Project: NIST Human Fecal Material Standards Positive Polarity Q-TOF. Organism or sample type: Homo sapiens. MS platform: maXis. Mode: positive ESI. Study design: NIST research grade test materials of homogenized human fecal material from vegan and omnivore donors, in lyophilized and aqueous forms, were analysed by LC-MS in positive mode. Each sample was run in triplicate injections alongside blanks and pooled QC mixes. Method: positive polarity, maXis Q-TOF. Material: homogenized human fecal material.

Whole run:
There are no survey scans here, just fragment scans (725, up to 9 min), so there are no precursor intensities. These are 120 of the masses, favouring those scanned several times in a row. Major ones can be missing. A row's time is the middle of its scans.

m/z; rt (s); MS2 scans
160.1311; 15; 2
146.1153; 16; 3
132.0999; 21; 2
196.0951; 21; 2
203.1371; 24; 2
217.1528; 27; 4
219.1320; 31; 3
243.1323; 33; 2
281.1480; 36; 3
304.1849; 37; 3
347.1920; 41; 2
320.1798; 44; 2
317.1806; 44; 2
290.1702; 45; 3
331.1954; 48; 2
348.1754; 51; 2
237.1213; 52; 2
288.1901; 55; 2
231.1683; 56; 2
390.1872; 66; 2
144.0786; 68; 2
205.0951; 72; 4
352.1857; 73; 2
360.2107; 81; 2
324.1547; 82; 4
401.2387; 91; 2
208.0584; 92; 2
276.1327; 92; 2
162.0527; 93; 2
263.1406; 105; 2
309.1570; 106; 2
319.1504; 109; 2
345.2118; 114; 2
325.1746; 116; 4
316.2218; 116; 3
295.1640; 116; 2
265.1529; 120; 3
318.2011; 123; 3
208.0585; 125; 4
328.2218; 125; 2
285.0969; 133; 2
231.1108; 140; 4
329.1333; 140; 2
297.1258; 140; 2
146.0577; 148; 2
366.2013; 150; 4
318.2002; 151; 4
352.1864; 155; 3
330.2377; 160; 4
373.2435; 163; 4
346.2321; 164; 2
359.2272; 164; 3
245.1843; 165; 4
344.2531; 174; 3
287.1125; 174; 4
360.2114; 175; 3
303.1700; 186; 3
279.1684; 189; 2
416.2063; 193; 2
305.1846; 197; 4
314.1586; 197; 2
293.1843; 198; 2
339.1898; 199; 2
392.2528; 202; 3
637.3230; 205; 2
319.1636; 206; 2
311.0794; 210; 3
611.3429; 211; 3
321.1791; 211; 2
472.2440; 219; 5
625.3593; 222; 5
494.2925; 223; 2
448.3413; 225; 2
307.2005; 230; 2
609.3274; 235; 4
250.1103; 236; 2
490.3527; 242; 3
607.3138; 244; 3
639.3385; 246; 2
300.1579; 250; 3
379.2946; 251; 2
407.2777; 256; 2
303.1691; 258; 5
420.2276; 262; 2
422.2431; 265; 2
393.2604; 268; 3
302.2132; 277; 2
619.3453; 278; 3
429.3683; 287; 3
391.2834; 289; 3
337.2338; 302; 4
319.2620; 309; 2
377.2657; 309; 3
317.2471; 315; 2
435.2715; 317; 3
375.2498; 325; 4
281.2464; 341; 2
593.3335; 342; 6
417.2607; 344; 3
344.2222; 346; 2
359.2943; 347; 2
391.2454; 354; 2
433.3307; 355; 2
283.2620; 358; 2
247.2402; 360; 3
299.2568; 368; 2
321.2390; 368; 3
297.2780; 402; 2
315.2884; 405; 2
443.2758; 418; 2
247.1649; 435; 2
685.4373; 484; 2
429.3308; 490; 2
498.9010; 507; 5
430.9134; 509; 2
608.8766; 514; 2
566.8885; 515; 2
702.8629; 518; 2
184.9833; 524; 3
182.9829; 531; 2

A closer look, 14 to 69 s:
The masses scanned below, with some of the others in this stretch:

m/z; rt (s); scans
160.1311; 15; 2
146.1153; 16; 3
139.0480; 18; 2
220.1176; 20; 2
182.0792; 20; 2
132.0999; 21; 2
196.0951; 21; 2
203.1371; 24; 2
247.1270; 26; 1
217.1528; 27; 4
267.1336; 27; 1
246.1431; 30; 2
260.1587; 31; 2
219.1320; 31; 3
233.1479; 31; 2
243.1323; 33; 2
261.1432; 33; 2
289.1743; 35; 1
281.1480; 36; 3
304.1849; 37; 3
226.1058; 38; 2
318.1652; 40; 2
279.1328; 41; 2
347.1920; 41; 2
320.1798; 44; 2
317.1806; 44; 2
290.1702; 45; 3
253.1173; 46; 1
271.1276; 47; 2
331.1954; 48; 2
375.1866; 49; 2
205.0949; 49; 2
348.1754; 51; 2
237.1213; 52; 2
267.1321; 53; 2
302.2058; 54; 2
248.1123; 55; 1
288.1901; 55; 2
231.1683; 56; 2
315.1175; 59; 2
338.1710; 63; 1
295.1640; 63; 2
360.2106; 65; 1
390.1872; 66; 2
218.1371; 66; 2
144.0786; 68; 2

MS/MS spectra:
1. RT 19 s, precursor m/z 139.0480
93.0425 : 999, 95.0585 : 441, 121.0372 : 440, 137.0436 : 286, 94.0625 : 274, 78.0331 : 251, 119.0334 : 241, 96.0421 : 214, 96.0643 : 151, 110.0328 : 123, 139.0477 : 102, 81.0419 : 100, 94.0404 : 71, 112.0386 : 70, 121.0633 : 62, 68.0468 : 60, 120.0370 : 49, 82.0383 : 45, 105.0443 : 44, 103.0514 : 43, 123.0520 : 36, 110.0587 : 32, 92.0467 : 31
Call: Precursor loses H2O to 121.0372, HNCO to 96.0421, CO2 to 95.0585, CH2O2 to 93.0425. By mass alone: 112.0386 C5H6NO2+, 110.0328 C4H4N3O+, 78.0331 C5H4N+.

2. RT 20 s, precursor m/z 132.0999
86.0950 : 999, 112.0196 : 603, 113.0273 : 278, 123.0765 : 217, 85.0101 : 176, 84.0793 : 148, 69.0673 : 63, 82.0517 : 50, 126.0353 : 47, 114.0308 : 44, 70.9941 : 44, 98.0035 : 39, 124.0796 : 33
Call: C6H14NO2+; most likely C6H13NO2 as [M+H]+. No structure assigned. Some main peaks are unassigned, so the spectrum may be mixed.

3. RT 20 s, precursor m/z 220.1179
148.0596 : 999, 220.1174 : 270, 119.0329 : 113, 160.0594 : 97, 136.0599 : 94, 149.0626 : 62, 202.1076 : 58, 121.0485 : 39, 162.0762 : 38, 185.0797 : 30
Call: Tentatively Zeatin, CC(=CCNc1nc[nH]c2ncnc1-2)CO (C10H13N5O, [M+H]+). Confidence 0.58. Class: Imidazopyrimidines.
Ranked candidates for C10H13N5O [M+H]+:
  Zeatin, CC(=CCNc1nc[nH]c2ncnc1-2)CO 0.58
  3-ethyl-1-(7H-purin-6-yl)azetidin-3-ol, CCC1(O)CN(c2ncnc3nc[nH]c23)C1 0.09
  none of these 0.33
Peak formulas, by exact mass:
  220.1174: precursor
  202.1076: C10H12N5+ (H2O lost)
  160.0594: C7H6N5+ (C3H8O lost)
  148.0596: C6H6N5+ (C4H8O lost)
  136.0599: C5H6N5+ (C5H8O lost)
  119.0329: C5H3N4+ (C5H11NO lost)

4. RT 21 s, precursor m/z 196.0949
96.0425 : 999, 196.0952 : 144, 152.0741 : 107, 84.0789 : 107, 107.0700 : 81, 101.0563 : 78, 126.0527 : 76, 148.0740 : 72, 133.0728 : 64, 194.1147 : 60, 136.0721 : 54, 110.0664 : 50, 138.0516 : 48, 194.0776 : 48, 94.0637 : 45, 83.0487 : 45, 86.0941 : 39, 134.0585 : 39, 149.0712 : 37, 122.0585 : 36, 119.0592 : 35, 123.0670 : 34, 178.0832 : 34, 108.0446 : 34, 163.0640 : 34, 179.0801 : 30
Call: C10H14NO3+; most likely C10H13NO3 as [M+H]+. No structure assigned. Confidence 0.81.
Peak formulas, by exact mass:
  196.0952: precursor
  148.0740: C9H10NO+ (CH4O2 lost)
  126.0527: C6H8NO2+ (C4H6O lost)
  107.0700: C4H11O3+ (C6H3N lost)
  96.0425: C5H6NO+ (C5H8O2 lost)
  94.0637: C6H8N+ (C4H6O3 lost)
  84.0789: C5H10N+ (C5H4O3 lost)
  83.0487: C5H7O+ (C5H7NO2 lost)

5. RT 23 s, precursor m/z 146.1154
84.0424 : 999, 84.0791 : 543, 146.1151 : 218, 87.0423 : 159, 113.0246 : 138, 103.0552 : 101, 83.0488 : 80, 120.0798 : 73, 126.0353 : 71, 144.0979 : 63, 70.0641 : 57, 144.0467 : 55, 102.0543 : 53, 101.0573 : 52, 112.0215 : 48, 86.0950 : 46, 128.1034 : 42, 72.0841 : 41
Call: Tentative composition C7H16NO2+. Confidence 0.90.
Peak formulas, by exact mass:
  146.1151: precursor
  102.0543: C4H8NO2+ (C3H8 lost)
  87.0423: C4H7O2+ (C3H9N lost)
  86.0950: C5H12N+ (C2H4O2 lost)
  84.0791: C5H10N+ (C2H6O2 lost)
  84.0424: C4H6NO+
  83.0488: C5H7O+
  70.0641: C4H8N+ (C3H8O2 lost)

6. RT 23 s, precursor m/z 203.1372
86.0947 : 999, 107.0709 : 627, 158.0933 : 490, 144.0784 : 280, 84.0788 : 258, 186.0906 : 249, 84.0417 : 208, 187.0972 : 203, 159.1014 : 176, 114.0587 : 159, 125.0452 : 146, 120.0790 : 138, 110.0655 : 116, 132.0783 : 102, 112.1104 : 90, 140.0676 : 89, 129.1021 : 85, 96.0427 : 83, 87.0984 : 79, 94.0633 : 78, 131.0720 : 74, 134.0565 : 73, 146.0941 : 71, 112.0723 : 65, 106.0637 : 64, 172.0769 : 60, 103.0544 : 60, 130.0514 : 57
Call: C9H19N2O3+; most likely C9H18N2O3 as [M+H]+. No structure assigned. Confidence 0.71.
Peak formulas, by exact mass:
  132.0783: C9H10N+
  125.0452: C6H7NO2+•
  112.1104: C7H14N+ (C2H5NO3 lost)
  107.0709: C7H9N+•
  106.0637: C7H8N+
  96.0427: C5H6NO+
  94.0633: C6H8N+
  86.0947: C5H12N+ (C4H7NO3 lost)
  84.0788: C5H10N+ (C4H9NO3 lost)

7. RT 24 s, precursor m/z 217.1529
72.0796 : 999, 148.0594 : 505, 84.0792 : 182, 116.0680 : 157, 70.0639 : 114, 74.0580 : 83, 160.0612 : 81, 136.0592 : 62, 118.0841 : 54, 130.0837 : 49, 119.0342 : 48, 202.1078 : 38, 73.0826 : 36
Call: C10H21N2O3+; most likely C10H20N2O3 as [M+H]+. No structure assigned. This scan alone may not settle the call. Confidence 0.90.
Peak formulas, by exact mass:
  130.0837: C6H12NO2+ (C4H9NO lost)
  118.0841: C5H12NO2+ (C5H9NO lost)
  84.0792: C5H10N+ (C5H11NO3 lost)
  72.0796: C4H10N+ (C6H11NO3 lost)
  70.0639: C4H8N+ (C6H13NO3 lost)

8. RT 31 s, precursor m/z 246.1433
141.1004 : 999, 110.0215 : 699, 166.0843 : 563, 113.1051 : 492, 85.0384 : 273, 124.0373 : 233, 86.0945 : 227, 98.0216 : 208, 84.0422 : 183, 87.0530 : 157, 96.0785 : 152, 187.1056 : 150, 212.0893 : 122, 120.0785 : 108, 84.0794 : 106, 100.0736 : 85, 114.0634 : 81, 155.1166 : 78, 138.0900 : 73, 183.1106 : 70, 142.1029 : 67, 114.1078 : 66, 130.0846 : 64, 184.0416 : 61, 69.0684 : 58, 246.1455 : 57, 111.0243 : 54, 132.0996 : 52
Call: Tentatively Asn-Leu, CC(C)CC(NC(=O)C(N)CC(N)=O)C(=O)O or a related isomer (C10H19N3O4, [M+H]+). Confidence 0.63. Class: Carboxylic acids and derivatives.
Peak formulas, by exact mass:
  187.1056: C8H15N2O3+ (C2H5NO lost)
  183.1106: C9H15N2O2+ (CH5NO2 lost)
  166.0843: C9H12NO2+
  155.1166: C8H15N2O+ (C2H5NO3 lost)
  141.1004: C7H13N2O+ (C3H7NO3 lost)
  138.0900: C8H12NO+ (C2H8N2O3 lost)
  132.0996: C6H14NO2+ (C4H6N2O2 lost)
  130.0846: C6H12NO2+ (C4H8N2O2 lost)
  124.0373: C6H6NO2+
  113.1051: C6H13N2+ (C4H7NO4 lost)
  110.0215: C5H4NO2+
  100.0736: C5H10NO+ (C5H10N2O3 lost)
  98.0216: C4H4NO2+ (C6H16N2O2 lost)
  86.0945: C5H12N+ (C5H8N2O4 lost)
  85.0384: C3H5N2O+ (C7H15NO3 lost)
  84.0794: C5H10N+ (C5H10N2O4 lost)
  69.0684: C5H9+ (C5H11N3O4 lost)

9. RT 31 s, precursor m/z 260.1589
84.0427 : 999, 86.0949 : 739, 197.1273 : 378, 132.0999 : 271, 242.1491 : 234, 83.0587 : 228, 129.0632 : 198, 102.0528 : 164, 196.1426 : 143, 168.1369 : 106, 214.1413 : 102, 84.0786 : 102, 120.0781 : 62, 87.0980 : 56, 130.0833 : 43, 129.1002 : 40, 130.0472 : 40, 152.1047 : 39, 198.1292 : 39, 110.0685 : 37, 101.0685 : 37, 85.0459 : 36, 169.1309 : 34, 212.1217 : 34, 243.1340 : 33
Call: Tentatively Gln-Leu, CC(C)CC(NC(=O)C(N)CCC(N)=O)C(=O)O or a related isomer (C11H21N3O4, [M+H]+). Confidence 0.53. Class: Carboxylic acids and derivatives.
Peak formulas, by exact mass:
  197.1273: C10H17N2O2+ (CH5NO2 lost)
  196.1426: C10H18N3O+ (CH2O2 + H2O lost)
  168.1369: C10H18NO+ (CH4N2O3 lost)
  132.0999: C6H14NO2+ (C5H8N2O2 lost)
  129.1002: C6H13N2O+ (C5H9NO3 lost)
  102.0528: C4H8NO2+ (C7H14N2O2 lost)
  86.0949: C5H12N+ (C6H10N2O4 lost)
  84.0427: C4H6NO+ (C7H16N2O3 lost)
  83.0587: C4H7N2+ (C7H15NO4 lost)

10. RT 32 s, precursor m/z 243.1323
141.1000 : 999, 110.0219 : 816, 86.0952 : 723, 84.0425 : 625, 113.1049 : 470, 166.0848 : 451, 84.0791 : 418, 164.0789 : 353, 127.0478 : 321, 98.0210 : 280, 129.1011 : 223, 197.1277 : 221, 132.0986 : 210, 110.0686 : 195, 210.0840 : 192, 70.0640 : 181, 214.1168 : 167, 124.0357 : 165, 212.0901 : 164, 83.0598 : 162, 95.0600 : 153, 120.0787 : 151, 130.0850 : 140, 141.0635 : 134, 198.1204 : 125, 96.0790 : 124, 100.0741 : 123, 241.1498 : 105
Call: Composition C11H19N2O4+; not identified further. This scan alone may not settle the call. Confidence 0.97.
Peak formulas, by exact mass:
  212.0901: C10H14NO4+ (CH5N lost)
  197.1277: C10H17N2O2+ (CH2O2 lost)
  166.0848: C9H12NO2+ (C2H7NO2 lost)
  141.1000: C7H13N2O+ (C4H6O3 lost)
  141.0635: C6H9N2O2+ (C5H10O2 lost)
  130.0850: C6H12NO2+ (C5H7NO2 lost)
  129.1011: C6H13N2O+ (C5H6O3 lost)
  127.0478: C5H7N2O2+ (C6H12O2 lost)
  110.0219: C5H4NO2+ (C6H15NO2 lost)
  100.0741: C5H10NO+ (C6H9NO3 lost)
  96.0790: C6H10N+ (C5H9NO4 lost)
  95.0600: C5H7N2+ (C6H12O4 lost)
  86.0952: C5H12N+ (C6H7NO4 lost)
  84.0791: C5H10N+ (C6H9NO4 lost)
  84.0425: C4H6NO+ (C7H13NO3 lost)
  83.0598: C4H7N2+ (C7H12O4 lost)
  70.0640: C4H8N+ (C7H11NO4 lost)

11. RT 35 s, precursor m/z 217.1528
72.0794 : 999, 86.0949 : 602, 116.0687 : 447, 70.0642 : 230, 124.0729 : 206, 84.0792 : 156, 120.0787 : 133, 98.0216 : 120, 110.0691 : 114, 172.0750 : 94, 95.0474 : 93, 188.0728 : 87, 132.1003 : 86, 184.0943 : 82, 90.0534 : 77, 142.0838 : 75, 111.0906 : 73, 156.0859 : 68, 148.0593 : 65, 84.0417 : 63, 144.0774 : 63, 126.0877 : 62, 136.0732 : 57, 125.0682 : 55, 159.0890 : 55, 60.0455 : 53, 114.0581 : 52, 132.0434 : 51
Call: C10H21N2O3+; most likely C10H20N2O3 as [M+H]+. No structure assigned. Confidence 0.85. Class: Carboxylic acids and derivatives.
Peak formulas, by exact mass:
  142.0838: C7H12NO2+ (C3H9NO lost)
  136.0732: C8H10NO+
  132.1003: C6H14NO2+ (C4H7NO lost)
  116.0687: C5H10NO2+ (C5H11NO lost)
  111.0906: C6H11N2+ (C4H10O3 lost)
  98.0216: C4H4NO2+
  95.0474: C6H7O+
  90.0534: C3H8NO2+ (C7H13NO lost)
  86.0949: C5H12N+ (C5H9NO3 lost)
  84.0792: C5H10N+ (C5H11NO3 lost)
  72.0794: C4H10N+ (C6H11NO3 lost)
  70.0642: C4H8N+ (C6H13NO3 lost)

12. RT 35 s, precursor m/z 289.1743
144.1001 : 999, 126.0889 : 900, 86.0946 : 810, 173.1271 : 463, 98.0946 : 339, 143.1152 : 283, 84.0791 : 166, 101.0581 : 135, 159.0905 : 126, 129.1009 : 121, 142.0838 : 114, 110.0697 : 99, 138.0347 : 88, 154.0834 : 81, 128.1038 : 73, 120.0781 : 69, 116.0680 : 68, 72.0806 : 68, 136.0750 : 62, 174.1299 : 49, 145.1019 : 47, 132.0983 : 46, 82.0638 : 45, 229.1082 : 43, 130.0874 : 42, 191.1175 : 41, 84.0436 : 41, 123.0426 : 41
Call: C13H25N2O5+; most likely C13H24N2O5 as [M+H]+. No structure assigned. Confidence 0.91. Class: Carboxylic acids and derivatives.
Peak formulas, by exact mass:
  173.1271: C8H17N2O2+ (C5H8O3 lost)
  159.0905: C10H11N2+
  144.1001: C7H14NO2+ (C6H11NO3 lost)
  143.1152: C7H15N2O+ (C6H10O4 lost)
  142.0838: C7H12NO2+ (C6H13NO3 lost)
  136.0750: C8H10NO+
  129.1009: C6H13N2O+ (C7H12O4 lost)
  126.0889: C7H12NO+ (C6H13NO4 lost)
  123.0426: C7H7O2+
  101.0581: C5H9O2+ (C8H16N2O3 lost)
  98.0946: C6H12N+ (C7H13NO5 lost)
  86.0946: C5H12N+
  84.0791: C5H10N+
  84.0436: C4H6NO+
  82.0638: C5H8N+
  72.0806: C4H10N+

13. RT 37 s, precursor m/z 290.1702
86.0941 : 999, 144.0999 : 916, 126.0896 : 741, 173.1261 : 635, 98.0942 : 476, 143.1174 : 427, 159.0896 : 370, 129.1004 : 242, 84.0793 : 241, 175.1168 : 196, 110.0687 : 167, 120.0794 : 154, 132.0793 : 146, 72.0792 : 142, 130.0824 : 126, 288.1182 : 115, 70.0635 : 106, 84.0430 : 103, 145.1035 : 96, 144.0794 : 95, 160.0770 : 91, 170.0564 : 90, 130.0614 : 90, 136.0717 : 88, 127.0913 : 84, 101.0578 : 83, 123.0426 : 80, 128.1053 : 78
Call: C12H24N3O5+; most likely C12H23N3O5 as [M+H]+. No structure assigned. Confidence 0.90.
Peak formulas, by exact mass:
  173.1261: C8H17N2O2+ (C4H7NO3 lost)
  159.0896: C10H11N2+
  144.0999: C7H14NO2+ (C5H10N2O3 lost)
  144.0794: C10H10N+
  143.1174: C7H15N2O+ (C5H9NO4 lost)
  132.0793: C9H10N+
  129.1004: C6H13N2O+ (C6H11NO4 lost)
  128.1053: C7H14NO+ (C5H10N2O4 lost)
  126.0896: C7H12NO+ (C5H12N2O4 lost)
  123.0426: C7H7O2+
  101.0578: C5H9O2+ (C7H15N3O3 lost)
  84.0793: C5H10N+
  84.0430: C4H6NO+
  72.0792: C4H10N+
  70.0635: C4H8N+

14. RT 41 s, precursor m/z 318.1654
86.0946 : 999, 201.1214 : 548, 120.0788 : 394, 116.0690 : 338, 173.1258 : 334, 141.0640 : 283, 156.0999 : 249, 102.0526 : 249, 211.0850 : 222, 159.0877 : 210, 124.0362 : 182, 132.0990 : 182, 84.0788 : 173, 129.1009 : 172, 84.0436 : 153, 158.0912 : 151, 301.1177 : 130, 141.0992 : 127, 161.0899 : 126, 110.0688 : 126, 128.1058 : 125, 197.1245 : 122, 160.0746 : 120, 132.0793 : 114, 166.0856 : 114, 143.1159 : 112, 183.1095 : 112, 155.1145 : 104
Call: C13H24N3O6+; most likely C13H23N3O6 as [M+H]+. No structure assigned. This scan alone may not settle the call. Confidence 0.75.
Ranked candidates for C13H23N3O6 [M+H]+:
  Gly-Glu-Leu, CC(C)CC(NC(=O)C(CCC(=O)O)NC(=O)CN)C(=O)O 0.09
  Gly-Glu-Ile, CCC(C)C(NC(=O)C(CCC(=O)O)NC(=O)CN)C(=O)O 0.06
  none of these 0.85
Peak formulas, by exact mass:
  201.1214: C9H17N2O3+ (C4H7NO3 lost)
  183.1095: C9H15N2O2+ (C4H9NO4 lost)
  173.1258: C8H17N2O2+ (C5H7NO4 lost)
  166.0856: C9H12NO2+ (C4H12N2O4 lost)
  161.0899: C6H13N2O3+ (C7H11NO3 lost)
  160.0746: C10H10NO+
  158.0912: C6H12N3O2+ (C7H12O4 lost)
  156.0999: C8H14NO2+ (C5H10N2O4 lost)
  143.1159: C7H15N2O+ (C6H9NO5 lost)
  141.0640: C6H9N2O2+ (C7H15NO4 lost)
  132.0793: C9H10N+
  129.1009: C6H13N2O+ (C7H11NO5 lost)
  128.1058: C7H14NO+ (C6H10N2O5 lost)
  116.0690: C5H10NO2+
  86.0946: C5H12N+
  84.0788: C5H10N+
  84.0436: C4H6NO+

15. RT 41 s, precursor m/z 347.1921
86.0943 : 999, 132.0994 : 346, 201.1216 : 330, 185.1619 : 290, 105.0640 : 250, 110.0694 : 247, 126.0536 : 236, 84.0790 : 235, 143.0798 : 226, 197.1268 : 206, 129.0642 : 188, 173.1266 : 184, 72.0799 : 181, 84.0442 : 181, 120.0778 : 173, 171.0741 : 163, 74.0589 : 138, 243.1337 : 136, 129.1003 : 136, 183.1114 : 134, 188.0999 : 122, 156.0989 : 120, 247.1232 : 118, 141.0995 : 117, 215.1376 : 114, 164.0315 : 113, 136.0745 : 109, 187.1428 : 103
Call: By mass alone: 171.0741 C7H11N2O3+, 143.0798 C6H11N2O2+, 129.0642 C5H9N2O2+, 105.0640 C3H9N2O2+, 84.0790 C5H10N+, 84.0442 C4H6NO+, 74.0589 C3H8NO+, 72.0799 C4H10N+.

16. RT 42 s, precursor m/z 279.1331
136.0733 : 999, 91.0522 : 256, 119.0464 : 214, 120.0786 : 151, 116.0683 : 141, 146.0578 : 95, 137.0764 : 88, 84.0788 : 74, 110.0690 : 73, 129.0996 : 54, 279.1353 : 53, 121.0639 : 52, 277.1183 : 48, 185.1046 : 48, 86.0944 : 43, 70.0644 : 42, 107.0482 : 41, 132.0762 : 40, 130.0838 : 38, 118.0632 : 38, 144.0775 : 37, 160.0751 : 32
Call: Tentatively tyrosyl-proline, NC(Cc1ccc(O)cc1)C(=O)N1CCCC1C(=O)O or a related isomer (C14H18N2O4, [M+H]+). Confidence 0.61. Class: Carboxylic acids and derivatives.
Peak formulas, by exact mass:
  185.1046: C12H13N2+ (C2H6O4 lost)
  146.0578: C9H8NO+ (C5H11NO3 lost)
  136.0733: C8H10NO+ (C6H9NO3 lost)
  121.0639: C8H9O+ (C6H10N2O3 lost)
  116.0683: C5H10NO2+ (C9H9NO2 lost)
  107.0482: C7H7O+ (C7H12N2O3 lost)
  91.0522: C7H7+ (C7H12N2O4 lost)
  86.0944: C5H12N+ (C9H7NO4 lost)
  84.0788: C5H10N+ (C9H9NO4 lost)
  70.0644: C4H8N+

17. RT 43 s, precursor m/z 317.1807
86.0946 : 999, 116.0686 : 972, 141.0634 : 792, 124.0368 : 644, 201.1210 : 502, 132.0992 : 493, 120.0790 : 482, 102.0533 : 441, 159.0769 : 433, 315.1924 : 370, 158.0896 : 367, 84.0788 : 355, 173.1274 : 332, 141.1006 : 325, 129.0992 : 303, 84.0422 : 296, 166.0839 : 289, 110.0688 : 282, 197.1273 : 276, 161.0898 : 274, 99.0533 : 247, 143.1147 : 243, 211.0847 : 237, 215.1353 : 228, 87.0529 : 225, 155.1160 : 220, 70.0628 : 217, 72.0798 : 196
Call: C13H25N4O5+; most likely C13H24N4O5 as [M+H]+. No structure assigned. Confidence 0.85.
Peak formulas, by exact mass:
  215.1353: C10H19N2O3+ (C3H6N2O2 lost)
  201.1210: C9H17N2O3+ (C4H8N2O2 lost)
  197.1273: C10H17N2O2+ (C3H8N2O3 lost)
  173.1274: C8H17N2O2+ (C5H8N2O3 lost)
  166.0839: C9H12NO2+ (C4H13N3O3 lost)
  161.0898: C6H13N2O3+ (C7H12N2O2 lost)
  159.0769: C9H9N3+•
  158.0896: C6H12N3O2+ (C7H13NO3 lost)
  155.1160: C8H15N2O+ (C5H10N2O4 lost)
  141.1006: C7H13N2O+ (C6H12N2O4 lost)
  141.0634: C6H9N2O2+ (C7H16N2O3 lost)
  116.0686: C5H10NO2+
  102.0533: C4H8NO2+
  99.0533: C4H7N2O+
  86.0946: C5H12N+
  84.0788: C5H10N+
  72.0798: C4H10N+

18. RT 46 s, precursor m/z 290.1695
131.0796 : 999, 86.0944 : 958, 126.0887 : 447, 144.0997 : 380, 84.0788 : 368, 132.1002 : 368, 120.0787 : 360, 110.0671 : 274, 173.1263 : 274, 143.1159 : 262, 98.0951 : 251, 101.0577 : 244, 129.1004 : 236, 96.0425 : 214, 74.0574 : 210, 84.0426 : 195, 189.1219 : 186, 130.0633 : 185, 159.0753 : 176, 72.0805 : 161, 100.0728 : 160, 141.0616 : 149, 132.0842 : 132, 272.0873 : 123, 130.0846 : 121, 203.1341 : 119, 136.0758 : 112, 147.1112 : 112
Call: C12H24N3O5+; most likely C12H23N3O5 as [M+H]+. No structure assigned. Confidence 0.88.
Peak formulas, by exact mass:
  189.1219: C8H17N2O3+ (C4H7NO2 lost)
  173.1263: C8H17N2O2+ (C4H7NO3 lost)
  159.0753: C6H11N2O3+ (C6H13NO2 lost)
  147.1112: C6H15N2O2+ (C6H9NO3 lost)
  144.0997: C7H14NO2+ (C5H10N2O3 lost)
  143.1159: C7H15N2O+ (C5H9NO4 lost)
  132.1002: C6H14NO2+ (C6H10N2O3 lost)
  131.0796: C5H11N2O2+ (C7H13NO3 lost)
  130.0846: C6H12NO2+ (C6H12N2O3 lost)
  130.0633: C9H8N+
  129.1004: C6H13N2O+ (C6H11NO4 lost)
  101.0577: C5H9O2+ (C7H15N3O3 lost)
  98.0951: C6H12N+ (C6H12N2O5 lost)
  96.0425: C5H6NO+ (C7H18N2O4 lost)
  86.0944: C5H12N+
  84.0788: C5H10N+
  84.0426: C4H6NO+
  72.0805: C4H10N+

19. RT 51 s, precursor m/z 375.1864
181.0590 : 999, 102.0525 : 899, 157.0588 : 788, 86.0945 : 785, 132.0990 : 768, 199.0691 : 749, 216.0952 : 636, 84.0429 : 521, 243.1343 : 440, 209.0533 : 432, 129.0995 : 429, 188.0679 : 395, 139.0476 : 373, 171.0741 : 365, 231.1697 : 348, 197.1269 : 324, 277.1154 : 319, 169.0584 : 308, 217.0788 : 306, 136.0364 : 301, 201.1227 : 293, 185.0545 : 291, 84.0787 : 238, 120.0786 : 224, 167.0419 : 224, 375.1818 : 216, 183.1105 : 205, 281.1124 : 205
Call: C15H27N4O7+; most likely C15H26N4O7 as [M+H]+. No structure assigned. Confidence 0.93.
Ranked candidates for C15H26N4O7 [M+H]+:
  Glu-Asn-Leu, CC(C)CC(NC(=O)C(CC(N)=O)NC(=O)C(N)CCC(=O)O)C(=O)O 0.08
  Asn-Glu-Ile, CCC(C)C(NC(=O)C(CCC(=O)O)NC(=O)C(N)CC(N)=O)C(=O)O 0.07
  none of these 0.85
Peak formulas, by exact mass:
  375.1818: precursor
  277.1154: C14H17N2O4+
  243.1343: C14H17N3O+•
  231.1697: C14H21N3+•
  217.0788: C8H13N2O5+ (C7H14N2O2 lost)
  216.0952: C8H14N3O4+ (C7H13NO3 lost)
  201.1227: C12H15N3+•
  199.0691: C8H11N2O4+ (C7H16N2O3 lost)
  197.1269: C10H17N2O2+ (C5H10N2O5 lost)
  188.0679: C11H10NO2+
  185.0545: C7H9N2O4+ (C8H18N2O3 lost)
  183.1105: C9H15N2O2+ (C6H12N2O5 lost)
  181.0590: C8H9N2O3+ (C7H18N2O4 lost)
  171.0741: C7H11N2O3+
  169.0584: C7H9N2O3+
  157.0588: C6H9N2O3+
  139.0476: C6H7N2O2+
  136.0364: C5H4N4O+•
  86.0945: C5H12N+
  84.0429: C4H6NO+

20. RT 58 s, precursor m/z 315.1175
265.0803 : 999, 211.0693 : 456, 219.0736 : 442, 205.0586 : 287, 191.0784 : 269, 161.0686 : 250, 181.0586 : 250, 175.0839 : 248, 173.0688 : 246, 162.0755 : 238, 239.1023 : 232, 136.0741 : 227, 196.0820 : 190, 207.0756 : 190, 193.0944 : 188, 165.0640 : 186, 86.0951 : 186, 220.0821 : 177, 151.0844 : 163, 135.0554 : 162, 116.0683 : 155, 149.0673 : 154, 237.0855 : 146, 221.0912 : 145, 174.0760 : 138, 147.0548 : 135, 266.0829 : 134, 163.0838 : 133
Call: C13H19N2O7+; most likely C13H18N2O7 as [M+H]+. No structure assigned. Confidence 0.94. Class: Carboxylic acids and derivatives.
Peak formulas, by exact mass:
  265.0803: C12H13N2O5+
  237.0855: C11H13N2O4+ (C2H6O3 lost)
  221.0912: C11H13N2O3+ (C2H6O4 lost)
  220.0821: C11H12N2O3+•
  219.0736: C11H11N2O3+
  211.0693: C9H11N2O4+ (C4H8O3 lost)
  207.0756: C10H11N2O3+ (C3H8O4 lost)
  205.0586: C10H9N2O3+
  196.0820: C9H12N2O3+•
  193.0944: C10H13N2O2+ (C3H6O5 lost)
  191.0784: C10H11N2O2+ (C3H8O5 lost)
  181.0586: C8H9N2O3+ (C5H10O4 lost)
  175.0839: C10H11N2O+ (C3H8O6 lost)
  174.0760: C10H10N2O+•
  173.0688: C10H9N2O+
  165.0640: C8H9N2O2+ (C5H10O5 lost)
  163.0838: C9H11N2O+ (C4H8O6 lost)
  161.0686: C9H9N2O+ (C4H10O6 lost)
  151.0844: C8H11N2O+ (C5H8O6 lost)
  147.0548: C8H7N2O+ (C5H12O6 lost)
  136.0741: C8H10NO+ (C5H9NO6 lost)
  116.0683: C5H10NO2+ (C8H9NO5 lost)
  86.0951: C5H12N+

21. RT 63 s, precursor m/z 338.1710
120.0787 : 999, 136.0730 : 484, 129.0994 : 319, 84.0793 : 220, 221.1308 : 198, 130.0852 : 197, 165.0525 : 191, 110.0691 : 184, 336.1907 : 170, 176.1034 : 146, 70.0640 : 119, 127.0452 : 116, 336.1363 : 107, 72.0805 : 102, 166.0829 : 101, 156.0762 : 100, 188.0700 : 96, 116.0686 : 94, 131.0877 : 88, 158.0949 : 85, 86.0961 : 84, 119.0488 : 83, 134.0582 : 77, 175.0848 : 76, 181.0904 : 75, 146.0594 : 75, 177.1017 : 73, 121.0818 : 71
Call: C16H24N3O5+; most likely C16H23N3O5 as [M+H]+. No structure assigned. Confidence 0.96.
Peak formulas, by exact mass:
  175.0848: C10H11N2O+ (C6H13NO4 lost)
  165.0525: C9H9O3+ (C7H15N3O2 lost)
  158.0949: C11H12N+ (C5H12N2O5 lost)
  146.0594: C9H8NO+ (C7H16N2O4 lost)
  134.0582: C8H8NO+
  130.0852: C6H12NO2+
  119.0488: C8H7O+
  116.0686: C5H10NO2+
  110.0691: C5H8N3+
  86.0961: C5H12N+
  84.0793: C5H10N+
  72.0805: C4H10N+
  70.0640: C4H8N+

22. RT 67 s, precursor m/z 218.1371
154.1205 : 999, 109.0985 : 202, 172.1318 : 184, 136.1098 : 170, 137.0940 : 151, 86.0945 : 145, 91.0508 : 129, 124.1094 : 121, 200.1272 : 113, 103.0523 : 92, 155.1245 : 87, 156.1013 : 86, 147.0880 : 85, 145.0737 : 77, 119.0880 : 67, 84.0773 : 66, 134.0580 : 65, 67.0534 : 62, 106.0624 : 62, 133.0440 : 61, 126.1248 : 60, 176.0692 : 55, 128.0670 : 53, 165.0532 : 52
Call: Composition C10H20NO4+; not identified further. Confidence 1.00. Class: Carboxylic acids and derivatives.
Peak formulas, by exact mass:
  200.1272: C10H18NO3+ (H2O lost)
  172.1318: C9H18NO2+ (CH2O2 lost)
  156.1013: C8H14NO2+ (C2H6O2 lost)
  154.1205: C9H16NO+ (CH2O2 + H2O lost)
  137.0940: C9H13O+
  136.1098: C9H14N+
  134.0580: C8H8NO+
  103.0523: C8H7+
  86.0945: C5H12N+ (C5H8O4 lost)
  67.0534: C5H7+ (C5H13NO4 lost)

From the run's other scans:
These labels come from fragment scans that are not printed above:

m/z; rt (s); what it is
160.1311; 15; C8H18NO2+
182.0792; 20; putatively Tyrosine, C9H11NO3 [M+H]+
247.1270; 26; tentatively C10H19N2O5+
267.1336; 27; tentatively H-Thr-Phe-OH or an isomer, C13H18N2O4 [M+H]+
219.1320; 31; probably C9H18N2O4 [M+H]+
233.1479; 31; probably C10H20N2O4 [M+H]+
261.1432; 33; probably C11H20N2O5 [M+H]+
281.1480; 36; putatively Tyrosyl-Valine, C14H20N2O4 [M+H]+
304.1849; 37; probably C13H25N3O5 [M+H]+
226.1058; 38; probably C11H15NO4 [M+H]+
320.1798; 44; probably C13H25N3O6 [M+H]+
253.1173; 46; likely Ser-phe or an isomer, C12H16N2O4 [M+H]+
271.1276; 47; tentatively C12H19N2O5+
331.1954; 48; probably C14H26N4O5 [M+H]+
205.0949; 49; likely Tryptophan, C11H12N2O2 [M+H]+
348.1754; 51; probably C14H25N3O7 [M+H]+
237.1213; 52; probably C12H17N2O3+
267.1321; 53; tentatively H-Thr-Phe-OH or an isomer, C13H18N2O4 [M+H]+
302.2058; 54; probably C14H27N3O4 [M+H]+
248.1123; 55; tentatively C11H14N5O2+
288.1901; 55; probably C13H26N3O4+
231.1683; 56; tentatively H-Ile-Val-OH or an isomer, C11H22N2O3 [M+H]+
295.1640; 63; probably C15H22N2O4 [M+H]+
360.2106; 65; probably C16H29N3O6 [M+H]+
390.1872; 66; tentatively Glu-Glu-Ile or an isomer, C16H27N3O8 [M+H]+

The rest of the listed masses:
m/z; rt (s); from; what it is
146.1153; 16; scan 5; tentatively C7H16NO2+
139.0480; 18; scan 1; unknown
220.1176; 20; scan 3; tentatively Zeatin, C10H13N5O [M+H]+
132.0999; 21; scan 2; probably C6H13NO2 [M+H]+ (the spectrum may be mixed)
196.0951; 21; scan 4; probably C10H13NO3 [M+H]+
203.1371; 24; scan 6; probably C9H18N2O3 [M+H]+
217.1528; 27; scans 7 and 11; probably C10H20N2O3 [M+H]+
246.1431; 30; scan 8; tentatively Asn-Leu or an isomer, C10H19N3O4 [M+H]+
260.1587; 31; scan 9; tentatively Gln-Leu or an isomer, C11H21N3O4 [M+H]+
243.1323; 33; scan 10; probably C11H19N2O4+
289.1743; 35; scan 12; probably C13H24N2O5 [M+H]+
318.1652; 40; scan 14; probably C13H23N3O6 [M+H]+
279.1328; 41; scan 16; tentatively tyrosyl-proline or an isomer, C14H18N2O4 [M+H]+
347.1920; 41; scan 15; unknown
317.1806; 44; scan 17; probably C13H24N4O5 [M+H]+
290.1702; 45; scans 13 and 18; probably C12H23N3O5 [M+H]+
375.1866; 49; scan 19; probably C15H26N4O7 [M+H]+
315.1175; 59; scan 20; probably C13H18N2O7 [M+H]+
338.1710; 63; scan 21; probably C16H23N3O5 [M+H]+
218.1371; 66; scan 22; C10H20NO4+
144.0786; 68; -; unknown